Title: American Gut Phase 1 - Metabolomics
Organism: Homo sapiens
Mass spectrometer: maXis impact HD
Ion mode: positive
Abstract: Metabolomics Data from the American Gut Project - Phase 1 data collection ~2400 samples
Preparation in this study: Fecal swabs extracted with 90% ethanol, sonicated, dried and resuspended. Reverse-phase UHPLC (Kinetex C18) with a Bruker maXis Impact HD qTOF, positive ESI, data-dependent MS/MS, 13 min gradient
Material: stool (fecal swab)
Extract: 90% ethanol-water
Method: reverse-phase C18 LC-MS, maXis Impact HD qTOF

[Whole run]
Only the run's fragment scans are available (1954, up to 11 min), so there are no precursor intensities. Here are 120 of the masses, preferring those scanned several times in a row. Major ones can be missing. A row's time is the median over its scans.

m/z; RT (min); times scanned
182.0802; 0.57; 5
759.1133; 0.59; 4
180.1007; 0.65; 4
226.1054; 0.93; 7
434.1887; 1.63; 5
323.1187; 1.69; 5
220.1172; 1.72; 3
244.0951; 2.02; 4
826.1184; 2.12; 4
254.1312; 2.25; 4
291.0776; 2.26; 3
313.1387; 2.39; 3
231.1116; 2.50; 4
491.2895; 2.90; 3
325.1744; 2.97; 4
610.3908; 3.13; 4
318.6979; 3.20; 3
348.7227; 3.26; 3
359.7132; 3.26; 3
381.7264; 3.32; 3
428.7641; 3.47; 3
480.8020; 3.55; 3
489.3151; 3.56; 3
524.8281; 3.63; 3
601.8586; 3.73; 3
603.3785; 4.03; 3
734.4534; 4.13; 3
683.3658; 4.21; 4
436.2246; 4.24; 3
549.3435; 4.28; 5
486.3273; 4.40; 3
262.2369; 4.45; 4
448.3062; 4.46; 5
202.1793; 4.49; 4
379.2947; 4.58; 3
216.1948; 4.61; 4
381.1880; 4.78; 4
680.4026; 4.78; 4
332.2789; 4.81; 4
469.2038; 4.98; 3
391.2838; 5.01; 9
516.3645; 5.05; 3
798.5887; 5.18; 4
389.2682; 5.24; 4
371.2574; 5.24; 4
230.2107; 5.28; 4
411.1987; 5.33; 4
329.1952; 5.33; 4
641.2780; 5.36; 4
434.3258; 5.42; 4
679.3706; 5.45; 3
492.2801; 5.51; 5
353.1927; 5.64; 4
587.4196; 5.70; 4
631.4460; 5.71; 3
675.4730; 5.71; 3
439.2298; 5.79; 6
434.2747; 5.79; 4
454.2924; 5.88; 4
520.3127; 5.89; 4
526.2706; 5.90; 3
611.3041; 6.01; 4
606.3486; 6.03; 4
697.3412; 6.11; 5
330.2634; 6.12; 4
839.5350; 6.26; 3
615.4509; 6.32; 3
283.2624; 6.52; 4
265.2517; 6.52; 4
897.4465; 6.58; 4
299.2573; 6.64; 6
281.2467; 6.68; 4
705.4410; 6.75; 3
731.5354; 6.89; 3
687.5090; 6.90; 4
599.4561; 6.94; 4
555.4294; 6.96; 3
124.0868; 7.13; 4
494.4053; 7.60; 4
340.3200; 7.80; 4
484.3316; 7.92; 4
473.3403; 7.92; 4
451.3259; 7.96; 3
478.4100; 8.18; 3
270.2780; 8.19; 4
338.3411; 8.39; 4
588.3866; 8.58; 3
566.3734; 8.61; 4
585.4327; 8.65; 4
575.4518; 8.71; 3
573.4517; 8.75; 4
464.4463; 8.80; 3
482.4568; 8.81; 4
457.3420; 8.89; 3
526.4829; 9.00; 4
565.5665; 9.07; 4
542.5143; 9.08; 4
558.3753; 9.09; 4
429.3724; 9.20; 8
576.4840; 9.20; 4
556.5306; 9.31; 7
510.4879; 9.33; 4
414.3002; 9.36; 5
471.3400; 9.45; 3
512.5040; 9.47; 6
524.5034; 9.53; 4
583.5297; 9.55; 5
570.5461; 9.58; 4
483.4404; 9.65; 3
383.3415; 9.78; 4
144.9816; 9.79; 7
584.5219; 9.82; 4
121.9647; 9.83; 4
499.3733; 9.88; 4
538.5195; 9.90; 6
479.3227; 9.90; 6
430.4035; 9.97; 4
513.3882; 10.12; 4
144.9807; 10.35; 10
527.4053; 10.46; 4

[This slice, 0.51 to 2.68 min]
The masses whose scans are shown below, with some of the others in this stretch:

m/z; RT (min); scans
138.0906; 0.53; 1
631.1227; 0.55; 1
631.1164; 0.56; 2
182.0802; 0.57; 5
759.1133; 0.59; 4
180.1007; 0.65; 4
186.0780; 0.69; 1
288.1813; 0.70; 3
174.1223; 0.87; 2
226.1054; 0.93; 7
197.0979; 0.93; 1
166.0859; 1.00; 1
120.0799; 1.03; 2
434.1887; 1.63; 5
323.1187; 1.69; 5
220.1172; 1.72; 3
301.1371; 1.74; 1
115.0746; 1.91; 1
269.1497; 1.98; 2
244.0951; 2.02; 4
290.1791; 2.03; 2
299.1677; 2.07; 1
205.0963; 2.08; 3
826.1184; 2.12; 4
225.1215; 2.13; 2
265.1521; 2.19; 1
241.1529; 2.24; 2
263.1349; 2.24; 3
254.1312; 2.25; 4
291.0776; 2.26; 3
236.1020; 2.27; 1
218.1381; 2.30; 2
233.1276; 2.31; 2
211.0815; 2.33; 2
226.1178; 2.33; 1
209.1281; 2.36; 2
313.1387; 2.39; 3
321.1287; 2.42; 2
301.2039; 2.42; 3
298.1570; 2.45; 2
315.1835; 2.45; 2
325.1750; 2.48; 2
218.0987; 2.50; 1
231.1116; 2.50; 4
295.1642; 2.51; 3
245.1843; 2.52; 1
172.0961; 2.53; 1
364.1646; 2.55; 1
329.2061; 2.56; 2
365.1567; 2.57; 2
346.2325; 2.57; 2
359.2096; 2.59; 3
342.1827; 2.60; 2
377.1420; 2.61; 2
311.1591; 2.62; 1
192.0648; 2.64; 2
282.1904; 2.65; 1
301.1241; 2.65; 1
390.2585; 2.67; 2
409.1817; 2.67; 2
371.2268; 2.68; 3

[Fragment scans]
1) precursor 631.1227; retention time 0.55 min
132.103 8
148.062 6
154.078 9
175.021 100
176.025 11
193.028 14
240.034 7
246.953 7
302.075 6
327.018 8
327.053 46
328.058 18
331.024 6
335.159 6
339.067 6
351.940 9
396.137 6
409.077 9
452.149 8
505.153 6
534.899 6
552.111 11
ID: Best ion formula, uncertain: C27H28NaO16+.
Annotated peaks:
m/z 335.159 C20H24NaO3+
m/z 409.077 C18H17O11+
m/z 552.111 C24H24O15+•

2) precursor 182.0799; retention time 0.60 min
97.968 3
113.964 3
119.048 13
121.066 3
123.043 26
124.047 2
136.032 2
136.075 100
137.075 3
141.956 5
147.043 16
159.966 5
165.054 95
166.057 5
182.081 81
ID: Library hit: Tyrosine; C9H11NO3; [M+H]+; NC(Cc1ccc(O)cc1)C(=O)O. Compound class: Carboxylic acids and derivatives.
Annotated peaks:
m/z 119.048 C8H7O+ (loss of CH5NO2)
m/z 123.043 C7H7O2+ (loss of C2H5NO)
m/z 136.075 C8H10NO+ (loss of CH2O2)
m/z 147.043 C9H7O2+ (loss of H2O + NH3)
m/z 165.054 C9H9O3+ (loss of NH3)
m/z 182.081 C9H12NO3+ precursor

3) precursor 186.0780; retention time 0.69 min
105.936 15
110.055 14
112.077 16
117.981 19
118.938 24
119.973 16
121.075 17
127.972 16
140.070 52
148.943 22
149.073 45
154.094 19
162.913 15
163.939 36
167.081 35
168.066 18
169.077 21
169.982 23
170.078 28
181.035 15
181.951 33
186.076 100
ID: Neutral losses: H2O to 168.066, C2H2O3 to 112.077.

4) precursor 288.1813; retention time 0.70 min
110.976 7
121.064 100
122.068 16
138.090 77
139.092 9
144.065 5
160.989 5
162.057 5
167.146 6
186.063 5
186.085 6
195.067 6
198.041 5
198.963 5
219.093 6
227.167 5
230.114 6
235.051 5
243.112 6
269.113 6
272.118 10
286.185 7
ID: Formula candidates: C14H26NO5+, score 0.13.

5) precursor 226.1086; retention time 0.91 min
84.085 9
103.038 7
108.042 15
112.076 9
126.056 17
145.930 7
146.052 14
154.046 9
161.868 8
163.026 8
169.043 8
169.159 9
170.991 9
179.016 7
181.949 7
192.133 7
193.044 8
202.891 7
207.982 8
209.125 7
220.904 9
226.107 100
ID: Best ion formula, uncertain: C11H16NO4+. This scan alone may not settle the call.

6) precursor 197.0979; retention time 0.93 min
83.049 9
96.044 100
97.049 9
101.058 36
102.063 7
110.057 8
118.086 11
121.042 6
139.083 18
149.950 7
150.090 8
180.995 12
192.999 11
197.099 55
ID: Fragments with one fitting formula: 83.049 C5H7O+.

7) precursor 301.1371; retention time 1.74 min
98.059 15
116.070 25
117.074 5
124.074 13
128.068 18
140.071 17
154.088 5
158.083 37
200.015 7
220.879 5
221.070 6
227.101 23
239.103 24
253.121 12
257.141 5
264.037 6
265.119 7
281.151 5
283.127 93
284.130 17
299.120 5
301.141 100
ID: Neutral losses: C8H13NO5 to 98.059. Formula candidates: C13H21N2O6+, score 0.66. If right, neutral C13H20N2O6, [M+H]+. Assuming C13H21N2O6+: assigned ions: 283.127 C13H19N2O5+, 227.101 C10H15N2O4+, 140.071 C7H10NO2+, 124.074 C7H10NO+, 116.070 C5H10NO2+, 98.059 C5H8NO+.

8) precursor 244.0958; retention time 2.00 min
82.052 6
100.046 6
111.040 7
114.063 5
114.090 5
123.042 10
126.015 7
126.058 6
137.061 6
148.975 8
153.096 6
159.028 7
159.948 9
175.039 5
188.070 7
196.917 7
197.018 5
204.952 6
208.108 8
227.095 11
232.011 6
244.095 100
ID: Best ion formula, uncertain: C12H15NNaO3+. This scan alone may not settle the call.

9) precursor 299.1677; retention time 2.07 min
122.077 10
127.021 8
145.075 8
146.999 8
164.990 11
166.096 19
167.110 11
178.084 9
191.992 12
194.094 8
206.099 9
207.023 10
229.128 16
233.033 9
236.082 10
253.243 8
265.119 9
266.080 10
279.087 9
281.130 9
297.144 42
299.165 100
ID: Fragments with one fitting formula: 166.096 C8H12N3O+.

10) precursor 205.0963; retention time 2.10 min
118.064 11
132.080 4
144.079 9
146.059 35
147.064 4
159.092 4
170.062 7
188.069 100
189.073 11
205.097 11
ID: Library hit: Tryptophan; C11H12N2O2; [M+H]+; NC(Cc1c[nH]c2ccccc12)C(=O)O. The spectrum does not separate it from O=C(O)CNCc1c[nH]c2ccccc12. Compound class: Indoles and derivatives.
Annotated peaks:
m/z 118.064 C8H8N+ (loss of C3H5NO2)
m/z 132.080 C9H10N+ (loss of C2H3NO2)
m/z 144.079 C10H10N+ (loss of CH3NO2)
m/z 146.059 C9H8NO+ (loss of C2H5NO)
m/z 159.092 C10H11N2+ (loss of CH2O2)
m/z 188.069 C11H10NO2+ (loss of NH3)
m/z 205.097 C11H13N2O2+ precursor

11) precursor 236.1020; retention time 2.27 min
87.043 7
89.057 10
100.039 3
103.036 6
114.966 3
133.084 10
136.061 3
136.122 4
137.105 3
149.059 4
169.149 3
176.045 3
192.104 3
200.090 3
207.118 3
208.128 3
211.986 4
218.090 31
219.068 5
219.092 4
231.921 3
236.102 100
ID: Best ion formula, uncertain: C11H14N3O3+.
Annotated peaks:
m/z 87.043 C4H7O2+ (loss of C7H7N3O)
m/z 100.039 C4H6NO2+ (loss of C7H8N2O)
m/z 149.059 C9H9O2+ (loss of C2H5N3O)
m/z 218.090 C11H12N3O2+ (loss of H2O)
m/z 236.102 C11H14N3O3+ precursor

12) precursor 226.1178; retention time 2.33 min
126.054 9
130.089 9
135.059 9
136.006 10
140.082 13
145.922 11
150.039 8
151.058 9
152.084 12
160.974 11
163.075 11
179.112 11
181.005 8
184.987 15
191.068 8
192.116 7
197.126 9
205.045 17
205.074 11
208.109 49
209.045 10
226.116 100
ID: Best ion formula, uncertain: C10H16N3O3+. The call may need more than this one scan.

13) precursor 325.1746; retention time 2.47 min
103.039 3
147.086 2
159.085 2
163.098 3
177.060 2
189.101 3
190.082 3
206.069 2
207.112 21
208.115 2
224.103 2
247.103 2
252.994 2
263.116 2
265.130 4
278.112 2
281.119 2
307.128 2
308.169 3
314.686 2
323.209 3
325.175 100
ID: Ion C16H25N2O5+, likely [M+H]+ of C16H24N2O5; structure open. This scan alone may not settle the call.
Annotated peaks:
m/z 103.039 C4H7O3+
m/z 163.098 C10H13NO+•
m/z 189.101 C11H13N2O+ (loss of C5H12O4)
m/z 207.112 C11H15N2O2+ (loss of C5H10O3)
m/z 224.103 C12H16O4+•
m/z 265.130 C14H19NO4+•
m/z 325.175 C16H25N2O5+ precursor

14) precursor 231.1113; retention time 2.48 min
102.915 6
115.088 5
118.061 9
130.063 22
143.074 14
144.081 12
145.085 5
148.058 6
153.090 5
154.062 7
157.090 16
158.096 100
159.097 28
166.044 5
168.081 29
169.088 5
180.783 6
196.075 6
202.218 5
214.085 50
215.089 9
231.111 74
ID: [M+H]+ of C13H14N2O2; a weak lead is Tetrahydroharman-3-carboxylic acid, CC1NC(C(=O)O)Cc2c1[nH]c1ccccc21 or something close to it.
Annotated peaks:
m/z 144.081 C10H10N+ (loss of C3H5NO2)
m/z 153.090 C9H13O2+ (loss of C4H2N2)
m/z 158.096 C11H12N+ (loss of C2H3NO2)
m/z 168.081 C12H10N+ (loss of CH5NO2)
m/z 196.075 C13H10NO+ (loss of H2O + NH3)
m/z 214.085 C13H12NO2+ (loss of NH3)
m/z 231.111 C13H15N2O2+ precursor
Structure candidates for C13H14N2O2 [M+H]+, most likely first:
Tetrahydroharman-3-carboxylic acid, CC1NC(C(=O)O)Cc2c1[nH]c1ccccc21 (43%)
something else (57%)

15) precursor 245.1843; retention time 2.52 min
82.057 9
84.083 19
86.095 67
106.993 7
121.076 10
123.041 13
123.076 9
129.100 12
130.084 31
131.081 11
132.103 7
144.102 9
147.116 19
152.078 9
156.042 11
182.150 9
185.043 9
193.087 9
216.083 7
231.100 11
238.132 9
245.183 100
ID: Composition C12H25N2O3+; not identified further. This scan alone may not settle the call.

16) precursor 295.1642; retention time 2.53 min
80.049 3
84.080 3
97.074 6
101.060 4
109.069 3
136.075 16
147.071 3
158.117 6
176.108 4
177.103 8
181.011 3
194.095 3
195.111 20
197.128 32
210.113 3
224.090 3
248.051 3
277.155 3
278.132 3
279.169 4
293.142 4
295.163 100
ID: Ion C15H23N2O4+, likely [M+H]+ of C15H22N2O4; structure open.
Annotated peaks:
m/z 80.049 C5H6N+
m/z 84.080 C5H10N+
m/z 101.060 C5H9O2+ (loss of C10H14N2O2)
m/z 136.075 C8H10NO+ (loss of C7H13NO3)
m/z 158.117 C8H16NO2+ (loss of C7H7NO2)
m/z 194.095 C14H12N+
m/z 195.111 C10H15N2O2+ (loss of C5H8O2)
m/z 197.128 C10H17N2O2+ (loss of C5H6O2)
m/z 224.090 C11H14NO4+ (loss of C4H9N)
m/z 277.155 C15H21N2O3+ (loss of H2O)
m/z 295.163 C15H23N2O4+ precursor

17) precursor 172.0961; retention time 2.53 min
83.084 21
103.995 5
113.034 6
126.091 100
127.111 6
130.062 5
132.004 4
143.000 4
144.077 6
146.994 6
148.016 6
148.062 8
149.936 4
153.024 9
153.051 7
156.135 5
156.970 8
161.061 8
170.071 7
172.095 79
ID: Ion C8H14NO3+, likely [M+H]+ of C8H13NO3; structure open. This scan alone may not settle the call.
Annotated peaks:
m/z 83.084 C6H11+ (loss of C2H3NO3)
m/z 126.091 C7H12NO+ (loss of CH2O2)
m/z 172.095 C8H14NO3+ precursor

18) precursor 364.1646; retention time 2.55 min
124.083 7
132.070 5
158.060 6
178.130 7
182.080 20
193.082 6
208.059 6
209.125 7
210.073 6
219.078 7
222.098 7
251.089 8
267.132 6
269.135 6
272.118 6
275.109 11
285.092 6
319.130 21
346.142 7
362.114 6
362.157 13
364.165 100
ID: Best ion formula, uncertain: C21H22N3O3+. This scan alone may not settle the call.

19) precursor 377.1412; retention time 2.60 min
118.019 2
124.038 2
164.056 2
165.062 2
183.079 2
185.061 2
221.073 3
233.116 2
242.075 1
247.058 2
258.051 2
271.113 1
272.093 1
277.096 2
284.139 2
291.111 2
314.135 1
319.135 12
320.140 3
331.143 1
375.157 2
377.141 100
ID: Best ion formula, uncertain: C14H26NaO10+. This scan alone may not settle the call.

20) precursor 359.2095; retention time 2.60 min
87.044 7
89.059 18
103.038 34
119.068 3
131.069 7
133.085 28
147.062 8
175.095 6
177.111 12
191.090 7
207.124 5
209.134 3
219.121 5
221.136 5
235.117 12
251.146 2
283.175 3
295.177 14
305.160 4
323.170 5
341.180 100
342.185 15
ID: Reads as magnesium adduct ion (MgC17H35O4S+).

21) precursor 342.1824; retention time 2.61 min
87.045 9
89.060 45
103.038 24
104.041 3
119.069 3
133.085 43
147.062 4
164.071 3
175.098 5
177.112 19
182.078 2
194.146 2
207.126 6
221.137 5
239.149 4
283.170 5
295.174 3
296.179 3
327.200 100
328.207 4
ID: Reads as magnesium adduct ion (MgC18H28N3S+).

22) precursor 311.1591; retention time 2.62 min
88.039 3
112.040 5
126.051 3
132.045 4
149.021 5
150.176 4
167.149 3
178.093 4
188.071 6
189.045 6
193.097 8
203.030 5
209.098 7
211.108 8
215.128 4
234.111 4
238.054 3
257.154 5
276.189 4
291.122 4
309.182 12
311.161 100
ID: Fragments with one fitting formula: 112.040 C5H6NO2+, 88.039 C3H6NO2+.

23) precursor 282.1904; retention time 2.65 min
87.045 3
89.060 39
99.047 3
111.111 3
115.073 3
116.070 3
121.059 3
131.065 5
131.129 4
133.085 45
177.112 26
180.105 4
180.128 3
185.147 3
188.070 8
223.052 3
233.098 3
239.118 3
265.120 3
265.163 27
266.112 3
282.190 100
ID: Best ion formula, uncertain: C12H28NO6+.
Annotated peaks:
m/z 89.060 C4H9O2+ (loss of C8H19NO4)
m/z 116.070 C5H10NO2+
m/z 133.085 C6H13O3+ (loss of C6H15NO3)
m/z 177.112 C8H17O4+ (loss of C4H11NO2)
m/z 265.163 C12H25O6+ (loss of NH3)
m/z 282.190 C12H28NO6+ precursor

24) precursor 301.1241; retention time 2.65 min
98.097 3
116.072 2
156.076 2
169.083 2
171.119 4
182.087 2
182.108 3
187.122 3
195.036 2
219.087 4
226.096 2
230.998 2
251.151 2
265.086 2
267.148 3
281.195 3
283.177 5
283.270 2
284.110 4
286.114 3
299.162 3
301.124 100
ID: Best ion formula, uncertain: C12H22NaO7+. Another ion of the same compound would help confirm this.

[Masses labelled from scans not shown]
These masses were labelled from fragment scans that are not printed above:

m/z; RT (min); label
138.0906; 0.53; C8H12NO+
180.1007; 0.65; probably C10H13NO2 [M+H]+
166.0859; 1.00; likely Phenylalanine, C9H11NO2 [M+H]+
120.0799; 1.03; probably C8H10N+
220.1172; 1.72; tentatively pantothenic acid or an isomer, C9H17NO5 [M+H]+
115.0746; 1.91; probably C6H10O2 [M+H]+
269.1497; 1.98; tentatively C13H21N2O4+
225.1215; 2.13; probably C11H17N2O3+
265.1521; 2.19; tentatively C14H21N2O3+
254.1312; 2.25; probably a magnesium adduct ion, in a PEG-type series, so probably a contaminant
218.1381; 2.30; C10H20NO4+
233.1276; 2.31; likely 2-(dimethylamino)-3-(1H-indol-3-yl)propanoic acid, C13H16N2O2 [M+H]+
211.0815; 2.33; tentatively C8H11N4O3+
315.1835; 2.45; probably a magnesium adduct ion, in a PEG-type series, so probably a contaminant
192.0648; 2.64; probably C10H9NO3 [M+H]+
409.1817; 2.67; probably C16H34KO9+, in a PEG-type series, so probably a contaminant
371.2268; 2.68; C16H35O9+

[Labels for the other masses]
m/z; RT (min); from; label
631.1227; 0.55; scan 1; tentatively C27H28NaO16+
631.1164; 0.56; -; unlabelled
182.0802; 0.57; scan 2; putatively Tyrosine, C9H11NO3 [M+H]+
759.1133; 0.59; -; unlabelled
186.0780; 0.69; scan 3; unlabelled
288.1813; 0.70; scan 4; unlabelled
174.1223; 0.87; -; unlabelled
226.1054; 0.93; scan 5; tentatively C11H16NO4+
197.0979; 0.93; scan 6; unlabelled
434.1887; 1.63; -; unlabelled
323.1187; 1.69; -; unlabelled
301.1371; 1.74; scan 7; unlabelled
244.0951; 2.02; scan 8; tentatively C12H15NNaO3+
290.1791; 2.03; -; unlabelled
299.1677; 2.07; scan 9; unlabelled
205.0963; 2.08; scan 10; putatively Tryptophan or an isomer, C11H12N2O2 [M+H]+
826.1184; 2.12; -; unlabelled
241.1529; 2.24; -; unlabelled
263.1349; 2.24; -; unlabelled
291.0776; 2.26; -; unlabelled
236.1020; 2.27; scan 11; tentatively C11H14N3O3+
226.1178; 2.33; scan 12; tentatively C10H16N3O3+
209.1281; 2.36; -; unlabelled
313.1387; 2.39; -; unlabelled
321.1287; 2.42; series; probably an ethoxylated polymer, in a series 44.026 Da apart in neutral mass
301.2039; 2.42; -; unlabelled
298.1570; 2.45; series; probably an ethoxylated polymer, in a series 44.026 Da apart in neutral mass
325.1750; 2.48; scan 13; probably C16H24N2O5 [M+H]+
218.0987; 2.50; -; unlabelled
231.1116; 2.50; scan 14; tentatively Tetrahydroharman-3-carboxylic acid or an isomer, C13H14N2O2 [M+H]+
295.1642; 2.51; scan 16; probably C15H22N2O4 [M+H]+
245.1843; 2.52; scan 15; probably C12H25N2O3+
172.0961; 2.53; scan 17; probably C8H13NO3 [M+H]+
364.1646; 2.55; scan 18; tentatively C21H22N3O3+
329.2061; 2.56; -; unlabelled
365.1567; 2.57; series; probably an ethoxylated polymer, in a series 44.026 Da apart in neutral mass
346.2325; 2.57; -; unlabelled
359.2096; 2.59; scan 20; probably a magnesium adduct ion, in a PEG-type series, so probably a contaminant
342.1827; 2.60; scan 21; probably a magnesium adduct ion, in a PEG-type series, so probably a contaminant
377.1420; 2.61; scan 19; tentatively C14H26NaO10+
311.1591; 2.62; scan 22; unlabelled
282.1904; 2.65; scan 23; tentatively C12H28NO6+
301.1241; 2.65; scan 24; tentatively C12H22NaO7+
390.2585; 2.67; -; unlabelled